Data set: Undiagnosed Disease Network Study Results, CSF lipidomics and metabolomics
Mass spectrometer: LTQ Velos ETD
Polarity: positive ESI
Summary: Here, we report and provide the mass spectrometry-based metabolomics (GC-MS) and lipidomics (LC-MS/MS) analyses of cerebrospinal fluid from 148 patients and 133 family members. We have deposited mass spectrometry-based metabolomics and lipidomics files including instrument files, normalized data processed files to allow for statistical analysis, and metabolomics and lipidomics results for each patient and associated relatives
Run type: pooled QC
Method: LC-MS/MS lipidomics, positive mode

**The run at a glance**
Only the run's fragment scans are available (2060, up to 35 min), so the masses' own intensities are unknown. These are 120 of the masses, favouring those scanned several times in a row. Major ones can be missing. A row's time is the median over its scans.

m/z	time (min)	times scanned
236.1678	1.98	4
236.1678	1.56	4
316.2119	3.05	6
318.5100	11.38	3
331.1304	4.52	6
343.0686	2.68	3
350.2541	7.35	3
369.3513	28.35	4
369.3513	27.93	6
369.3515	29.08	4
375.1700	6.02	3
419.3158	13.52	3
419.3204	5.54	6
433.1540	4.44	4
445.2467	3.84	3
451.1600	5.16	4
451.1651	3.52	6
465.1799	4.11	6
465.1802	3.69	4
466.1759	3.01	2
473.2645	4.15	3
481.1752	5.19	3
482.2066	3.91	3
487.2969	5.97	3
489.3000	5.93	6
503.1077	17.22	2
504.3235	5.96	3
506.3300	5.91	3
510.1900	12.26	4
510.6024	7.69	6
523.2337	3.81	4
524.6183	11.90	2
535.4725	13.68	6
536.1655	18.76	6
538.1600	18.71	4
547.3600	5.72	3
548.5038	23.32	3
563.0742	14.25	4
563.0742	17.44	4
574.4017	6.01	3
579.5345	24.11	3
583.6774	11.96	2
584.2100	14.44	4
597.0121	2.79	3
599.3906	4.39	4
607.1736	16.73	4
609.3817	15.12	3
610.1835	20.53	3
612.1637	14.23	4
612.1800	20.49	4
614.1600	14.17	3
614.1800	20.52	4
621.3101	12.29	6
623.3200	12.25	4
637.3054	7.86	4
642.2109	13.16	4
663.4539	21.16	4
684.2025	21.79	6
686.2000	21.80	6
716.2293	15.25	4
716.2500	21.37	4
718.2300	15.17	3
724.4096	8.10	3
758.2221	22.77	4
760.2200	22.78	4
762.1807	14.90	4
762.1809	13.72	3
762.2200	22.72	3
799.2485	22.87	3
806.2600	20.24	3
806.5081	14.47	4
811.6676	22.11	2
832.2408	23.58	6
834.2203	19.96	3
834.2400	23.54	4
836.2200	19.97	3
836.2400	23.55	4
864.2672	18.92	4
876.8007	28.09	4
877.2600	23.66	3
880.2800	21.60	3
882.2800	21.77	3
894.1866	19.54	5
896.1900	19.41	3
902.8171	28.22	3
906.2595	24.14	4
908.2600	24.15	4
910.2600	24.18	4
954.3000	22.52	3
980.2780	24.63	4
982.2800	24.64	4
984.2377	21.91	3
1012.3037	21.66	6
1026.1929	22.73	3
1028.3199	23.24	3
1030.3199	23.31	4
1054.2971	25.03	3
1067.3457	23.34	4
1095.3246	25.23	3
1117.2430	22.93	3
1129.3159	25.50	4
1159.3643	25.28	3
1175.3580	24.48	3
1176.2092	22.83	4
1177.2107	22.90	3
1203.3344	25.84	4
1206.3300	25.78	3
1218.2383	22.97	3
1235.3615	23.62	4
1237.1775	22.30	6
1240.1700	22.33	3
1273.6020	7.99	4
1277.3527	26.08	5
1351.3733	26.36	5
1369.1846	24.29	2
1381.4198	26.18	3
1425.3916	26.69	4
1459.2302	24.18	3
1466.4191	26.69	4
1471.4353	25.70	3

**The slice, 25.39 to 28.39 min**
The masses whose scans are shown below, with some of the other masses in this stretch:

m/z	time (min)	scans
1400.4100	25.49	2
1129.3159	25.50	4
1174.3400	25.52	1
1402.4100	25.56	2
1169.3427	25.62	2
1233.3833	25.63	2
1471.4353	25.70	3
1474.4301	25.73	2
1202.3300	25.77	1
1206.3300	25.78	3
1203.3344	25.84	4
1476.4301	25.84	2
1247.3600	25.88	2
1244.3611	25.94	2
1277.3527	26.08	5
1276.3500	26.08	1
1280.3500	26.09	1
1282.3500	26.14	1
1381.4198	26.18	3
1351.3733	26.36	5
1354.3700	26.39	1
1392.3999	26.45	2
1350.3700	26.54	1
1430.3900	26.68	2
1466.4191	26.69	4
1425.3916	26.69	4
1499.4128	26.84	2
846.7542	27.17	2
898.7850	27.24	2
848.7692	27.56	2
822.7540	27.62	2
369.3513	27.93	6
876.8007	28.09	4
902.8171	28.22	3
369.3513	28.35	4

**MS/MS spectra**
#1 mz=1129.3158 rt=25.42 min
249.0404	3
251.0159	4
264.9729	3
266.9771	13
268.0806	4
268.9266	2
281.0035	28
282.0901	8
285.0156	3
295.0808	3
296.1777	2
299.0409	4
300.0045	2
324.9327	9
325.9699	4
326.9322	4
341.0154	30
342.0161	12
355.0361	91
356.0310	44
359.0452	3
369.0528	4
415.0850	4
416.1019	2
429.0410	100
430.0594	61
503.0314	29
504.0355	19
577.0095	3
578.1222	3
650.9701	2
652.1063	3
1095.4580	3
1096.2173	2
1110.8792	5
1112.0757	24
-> Reads as siloxane background ion. A better scan would help confirm this.

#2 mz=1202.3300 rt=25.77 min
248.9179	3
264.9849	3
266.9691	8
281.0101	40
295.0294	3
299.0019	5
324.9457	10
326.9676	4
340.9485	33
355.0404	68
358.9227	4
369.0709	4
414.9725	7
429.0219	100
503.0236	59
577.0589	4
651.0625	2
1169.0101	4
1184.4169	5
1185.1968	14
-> Reads as siloxane background ion. A better scan would help confirm this.

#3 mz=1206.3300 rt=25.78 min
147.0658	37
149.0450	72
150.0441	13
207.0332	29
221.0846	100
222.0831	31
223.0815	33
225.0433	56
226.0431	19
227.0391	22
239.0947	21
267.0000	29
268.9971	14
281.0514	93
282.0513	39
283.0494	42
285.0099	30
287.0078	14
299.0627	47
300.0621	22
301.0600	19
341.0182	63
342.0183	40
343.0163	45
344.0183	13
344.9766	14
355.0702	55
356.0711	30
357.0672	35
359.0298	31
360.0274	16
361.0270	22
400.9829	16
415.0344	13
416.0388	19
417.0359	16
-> By mass alone: 149.0450 C5H9O5+, 147.0658 C6H11O4+.

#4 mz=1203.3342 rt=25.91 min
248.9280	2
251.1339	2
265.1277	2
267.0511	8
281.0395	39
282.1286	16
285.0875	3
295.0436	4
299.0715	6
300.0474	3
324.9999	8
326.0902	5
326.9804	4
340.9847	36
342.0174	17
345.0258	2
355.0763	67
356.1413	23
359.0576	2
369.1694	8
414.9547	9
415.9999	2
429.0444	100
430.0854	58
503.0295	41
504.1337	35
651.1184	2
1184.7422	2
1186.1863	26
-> Reads as siloxane background ion. A better scan would help confirm this.

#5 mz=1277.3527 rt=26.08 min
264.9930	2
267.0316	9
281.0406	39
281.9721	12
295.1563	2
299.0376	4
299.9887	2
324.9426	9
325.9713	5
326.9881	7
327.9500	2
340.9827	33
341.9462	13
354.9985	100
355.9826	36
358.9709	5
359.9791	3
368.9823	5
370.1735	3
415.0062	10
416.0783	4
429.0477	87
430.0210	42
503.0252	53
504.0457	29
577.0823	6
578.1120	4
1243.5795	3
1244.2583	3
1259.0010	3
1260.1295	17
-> Reads as siloxane background ion. A better scan would help confirm this.

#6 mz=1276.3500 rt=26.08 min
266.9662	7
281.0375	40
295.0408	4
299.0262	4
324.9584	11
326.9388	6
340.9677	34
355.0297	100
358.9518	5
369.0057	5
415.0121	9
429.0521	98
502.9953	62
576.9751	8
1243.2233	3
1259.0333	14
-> Reads as siloxane background ion. A better scan would help confirm this.

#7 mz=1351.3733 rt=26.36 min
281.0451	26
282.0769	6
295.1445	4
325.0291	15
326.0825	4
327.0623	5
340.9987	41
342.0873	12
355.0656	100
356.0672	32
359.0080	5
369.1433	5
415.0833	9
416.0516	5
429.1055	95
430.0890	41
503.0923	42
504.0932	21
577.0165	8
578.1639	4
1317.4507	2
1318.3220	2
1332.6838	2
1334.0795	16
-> Reads as siloxane background ion. A better scan would help confirm this.

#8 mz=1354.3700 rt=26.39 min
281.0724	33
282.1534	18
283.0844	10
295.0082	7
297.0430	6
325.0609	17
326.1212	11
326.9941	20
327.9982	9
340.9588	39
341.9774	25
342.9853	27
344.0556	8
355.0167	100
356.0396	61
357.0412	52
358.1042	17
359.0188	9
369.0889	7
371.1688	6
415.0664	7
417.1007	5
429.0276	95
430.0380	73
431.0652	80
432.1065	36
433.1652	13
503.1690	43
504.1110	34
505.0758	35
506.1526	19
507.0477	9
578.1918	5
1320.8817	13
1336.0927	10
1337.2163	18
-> Reads as siloxane background ion. A better scan would help confirm this.

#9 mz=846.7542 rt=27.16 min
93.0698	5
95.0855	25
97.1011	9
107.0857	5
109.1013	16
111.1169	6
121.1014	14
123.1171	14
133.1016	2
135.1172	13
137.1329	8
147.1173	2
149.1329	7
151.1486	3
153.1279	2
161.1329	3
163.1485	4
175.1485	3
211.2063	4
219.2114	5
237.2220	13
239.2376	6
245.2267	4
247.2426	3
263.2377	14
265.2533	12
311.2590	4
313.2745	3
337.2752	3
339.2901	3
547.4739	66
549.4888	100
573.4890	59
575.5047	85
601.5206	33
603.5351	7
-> triacylglycerol; TG 50:3; C53H96O6; [M+NH4]+. Sum composition; the individual chains are not resolved.
Annotated peaks:
  93.0698: C7H9+
  95.0855: C7H11+
  97.1011: C7H13+
  107.0857: C8H11+
  109.1013: C8H13+
  111.1169: C8H15+
  121.1014: C9H13+
  123.1171: C9H15+
  135.1172: C10H15+
  137.1329: C10H17+
  149.1329: C11H17+
  163.1485: C12H19+
  211.2063: C14H27O+
  219.2114: C16H27+
  237.2220: C16H29O+
  239.2376: C16H31O+
  245.2267: C18H29+
  263.2377: C18H31O+
  265.2533: C18H33O+
  547.4739: C35H63O4+
  549.4888: C35H65O4+
  573.4890: C37H65O4+
  575.5047: C37H67O4+
  601.5206: C39H69O4+
  603.5351: C39H71O4+

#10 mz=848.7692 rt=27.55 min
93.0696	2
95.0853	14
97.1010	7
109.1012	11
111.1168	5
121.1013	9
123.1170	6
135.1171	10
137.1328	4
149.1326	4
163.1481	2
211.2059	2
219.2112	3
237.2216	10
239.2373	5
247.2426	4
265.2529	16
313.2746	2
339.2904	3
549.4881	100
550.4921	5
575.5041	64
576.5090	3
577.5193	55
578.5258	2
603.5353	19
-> Lipid: TG 50:2 (C53H98O6, [M+NH4]+). Sum composition; the individual chains are not resolved.
Annotated peaks:
  95.0853: C7H11+
  97.1010: C7H13+
  109.1012: C8H13+
  111.1168: C8H15+
  121.1013: C9H13+
  123.1170: C9H15+
  135.1171: C10H15+
  137.1328: C10H17+
  149.1326: C11H17+
  237.2216: C16H29O+
  239.2373: C16H31O+
  247.2426: C18H31+
  265.2529: C18H33O+
  549.4881: C35H65O4+
  575.5041: C37H67O4+
  577.5193: C37H69O4+
  603.5353: C39H71O4+

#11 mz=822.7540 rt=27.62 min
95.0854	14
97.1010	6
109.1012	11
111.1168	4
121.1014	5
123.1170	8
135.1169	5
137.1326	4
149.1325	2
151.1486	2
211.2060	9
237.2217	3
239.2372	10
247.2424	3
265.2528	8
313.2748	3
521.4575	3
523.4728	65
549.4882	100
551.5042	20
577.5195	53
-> Lipid: TG 48:1 (C51H96O6, [M+NH4]+).
Annotated peaks:
  95.0854: C7H11+
  97.1010: C7H13+
  109.1012: C8H13+
  121.1014: C9H13+
  123.1170: C9H15+
  135.1169: C10H15+
  211.2060: C14H27O+
  239.2372: C16H31O+
  265.2528: C18H33O+
  523.4728: C33H63O4+
  549.4882: C35H65O4+
  551.5042: C35H67O4+
  577.5195: C37H69O4+

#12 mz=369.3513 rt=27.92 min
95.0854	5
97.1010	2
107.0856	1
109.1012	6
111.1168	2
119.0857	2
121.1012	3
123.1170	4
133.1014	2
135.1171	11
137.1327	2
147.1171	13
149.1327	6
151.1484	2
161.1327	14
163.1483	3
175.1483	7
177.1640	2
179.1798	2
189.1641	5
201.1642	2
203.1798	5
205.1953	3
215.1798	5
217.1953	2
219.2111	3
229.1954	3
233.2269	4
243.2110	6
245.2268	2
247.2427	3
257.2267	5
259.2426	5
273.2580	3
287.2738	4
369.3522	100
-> Ion formula C27H45+; adduct and structure open.
Annotated peaks:
  95.0854: C7H11+
  97.1010: C7H13+
  107.0856: C8H11+
  109.1012: C8H13+
  111.1168: C8H15+
  119.0857: C9H11+
  121.1012: C9H13+
  123.1170: C9H15+
  133.1014: C10H13+
  135.1171: C10H15+
  137.1327: C10H17+
  147.1171: C11H15+
  149.1327: C11H17+
  151.1484: C11H19+
  161.1327: C12H17+
  163.1483: C12H19+
  175.1483: C13H19+
  177.1640: C13H21+
  179.1798: C13H23+
  189.1641: C14H21+
  201.1642: C15H21+
  203.1798: C15H23+
  205.1953: C15H25+
  215.1798: C16H23+
  217.1953: C16H25+
  219.2111: C16H27+
  229.1954: C17H25+
  233.2269: C17H29+
  243.2110: C18H27+
  245.2268: C18H29+
  247.2427: C18H31+
  257.2267: C19H29+
  259.2426: C19H31+
  273.2580: C20H33+ (loss of C7H12)
  287.2738: C21H35+ (loss of C6H10)
  369.3522: C27H45+ precursor

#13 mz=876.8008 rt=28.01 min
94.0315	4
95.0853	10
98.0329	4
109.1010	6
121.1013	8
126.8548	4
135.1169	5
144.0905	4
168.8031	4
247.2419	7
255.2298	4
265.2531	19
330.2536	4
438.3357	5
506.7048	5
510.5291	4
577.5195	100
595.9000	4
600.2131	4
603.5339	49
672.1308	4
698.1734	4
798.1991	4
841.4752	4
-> Lipid: TG 52:2 (C55H102O6, [M+NH4]+).
Annotated peaks:
  95.0853: C7H11+
  109.1010: C8H13+
  121.1013: C9H13+
  135.1169: C10H15+
  247.2419: C18H31+
  265.2531: C18H33O+
  577.5195: C37H69O4+
  603.5339: C39H71O4+

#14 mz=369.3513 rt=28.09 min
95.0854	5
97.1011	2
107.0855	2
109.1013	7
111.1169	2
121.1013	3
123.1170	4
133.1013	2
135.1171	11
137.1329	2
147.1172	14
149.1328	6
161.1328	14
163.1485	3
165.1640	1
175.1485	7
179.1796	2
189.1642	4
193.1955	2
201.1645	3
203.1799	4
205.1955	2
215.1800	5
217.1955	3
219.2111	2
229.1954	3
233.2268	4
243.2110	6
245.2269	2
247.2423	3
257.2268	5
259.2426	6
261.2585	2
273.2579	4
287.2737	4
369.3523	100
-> Ion formula C27H45+; adduct and structure open.
Annotated peaks:
  95.0854: C7H11+
  97.1011: C7H13+
  107.0855: C8H11+
  109.1013: C8H13+
  111.1169: C8H15+
  121.1013: C9H13+
  123.1170: C9H15+
  133.1013: C10H13+
  135.1171: C10H15+
  137.1329: C10H17+
  147.1172: C11H15+
  149.1328: C11H17+
  161.1328: C12H17+
  163.1485: C12H19+
  165.1640: C12H21+
  175.1485: C13H19+
  179.1796: C13H23+
  189.1642: C14H21+
  193.1955: C14H25+
  201.1645: C15H21+
  203.1799: C15H23+
  205.1955: C15H25+
  215.1800: C16H23+
  217.1955: C16H25+
  219.2111: C16H27+
  229.1954: C17H25+
  233.2268: C17H29+
  243.2110: C18H27+
  245.2269: C18H29+
  247.2423: C18H31+
  257.2268: C19H29+
  259.2426: C19H31+
  261.2585: C19H33+
  273.2579: C20H33+ (loss of C7H12)
  287.2737: C21H35+ (loss of C6H10)
  369.3523: C27H45+ precursor

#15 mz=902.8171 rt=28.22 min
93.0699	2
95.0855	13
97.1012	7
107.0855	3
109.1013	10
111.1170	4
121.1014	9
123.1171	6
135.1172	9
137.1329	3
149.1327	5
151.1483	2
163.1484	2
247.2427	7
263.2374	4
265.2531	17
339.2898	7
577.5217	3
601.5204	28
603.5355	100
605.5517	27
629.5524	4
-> Lipid: TG 54:3 (C57H104O6, [M+NH4]+). Only the total of carbons and double bonds is known.
Annotated peaks:
  95.0855: C7H11+
  97.1012: C7H13+
  109.1013: C8H13+
  121.1014: C9H13+
  123.1171: C9H15+
  135.1172: C10H15+
  149.1327: C11H17+
  247.2427: C18H31+
  263.2374: C18H31O+
  265.2531: C18H33O+
  339.2898: C21H39O3+
  601.5204: C39H69O4+
  603.5355: C39H71O4+
  605.5517: C39H73O4+

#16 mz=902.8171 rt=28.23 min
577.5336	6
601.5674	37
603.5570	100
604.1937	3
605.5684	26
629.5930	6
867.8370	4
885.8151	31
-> Ion formula C57H108NO6+; adduct and structure open.
Annotated peaks:
  603.5570: C36H75O6+
  885.8151: C57H107NO5+•

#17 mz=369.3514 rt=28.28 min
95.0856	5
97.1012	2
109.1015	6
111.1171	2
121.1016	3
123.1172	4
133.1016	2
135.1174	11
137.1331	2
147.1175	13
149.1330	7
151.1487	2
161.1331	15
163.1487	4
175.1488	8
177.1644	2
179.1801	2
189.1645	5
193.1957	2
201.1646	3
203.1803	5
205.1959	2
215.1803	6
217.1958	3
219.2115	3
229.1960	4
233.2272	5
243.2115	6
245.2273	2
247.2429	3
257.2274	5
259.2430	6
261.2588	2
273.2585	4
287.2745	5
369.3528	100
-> Ion formula C27H45+; adduct and structure open.
Annotated peaks:
  95.0856: C7H11+
  97.1012: C7H13+
  109.1015: C8H13+
  111.1171: C8H15+
  121.1016: C9H13+
  123.1172: C9H15+
  133.1016: C10H13+
  135.1174: C10H15+
  137.1331: C10H17+
  147.1175: C11H15+
  149.1330: C11H17+
  151.1487: C11H19+
  161.1331: C12H17+
  163.1487: C12H19+
  175.1488: C13H19+
  177.1644: C13H21+
  179.1801: C13H23+
  189.1645: C14H21+
  193.1957: C14H25+
  201.1646: C15H21+
  203.1803: C15H23+
  205.1959: C15H25+
  215.1803: C16H23+
  217.1958: C16H25+
  219.2115: C16H27+
  229.1960: C17H25+
  233.2272: C17H29+
  243.2115: C18H27+
  245.2273: C18H29+
  247.2429: C18H31+
  257.2274: C19H29+
  259.2430: C19H31+
  261.2588: C19H33+
  273.2585: C20H33+ (loss of C7H12)
  287.2745: C21H35+ (loss of C6H10)
  369.3528: C27H45+ precursor

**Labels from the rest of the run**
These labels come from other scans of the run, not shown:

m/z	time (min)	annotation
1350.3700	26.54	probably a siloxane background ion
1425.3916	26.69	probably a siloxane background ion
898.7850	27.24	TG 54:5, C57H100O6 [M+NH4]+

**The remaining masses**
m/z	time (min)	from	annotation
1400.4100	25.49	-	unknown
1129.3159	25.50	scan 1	probably a siloxane background ion
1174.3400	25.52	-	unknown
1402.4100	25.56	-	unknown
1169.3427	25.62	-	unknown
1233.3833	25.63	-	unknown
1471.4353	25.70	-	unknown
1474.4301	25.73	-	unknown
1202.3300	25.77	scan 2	probably a siloxane background ion
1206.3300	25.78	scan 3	unknown
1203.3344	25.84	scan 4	probably a siloxane background ion
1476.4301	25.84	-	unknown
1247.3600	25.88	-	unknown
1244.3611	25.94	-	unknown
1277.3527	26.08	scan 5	probably a siloxane background ion
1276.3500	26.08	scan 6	probably a siloxane background ion
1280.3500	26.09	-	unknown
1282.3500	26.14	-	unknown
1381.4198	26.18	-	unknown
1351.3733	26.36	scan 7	probably a siloxane background ion
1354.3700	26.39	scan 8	probably a siloxane background ion
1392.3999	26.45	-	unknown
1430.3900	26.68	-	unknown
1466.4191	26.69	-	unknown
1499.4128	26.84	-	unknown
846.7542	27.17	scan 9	TG 50:3, C53H96O6 [M+NH4]+
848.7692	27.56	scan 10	TG 50:2, C53H98O6 [M+NH4]+
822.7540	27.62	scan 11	TG 48:1, C51H96O6 [M+NH4]+
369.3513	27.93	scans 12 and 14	C27H45+
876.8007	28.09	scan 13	TG 52:2, C55H102O6 [M+NH4]+
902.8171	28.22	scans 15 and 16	TG 54:3, C57H104O6 [M+NH4]+
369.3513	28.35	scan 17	C27H45+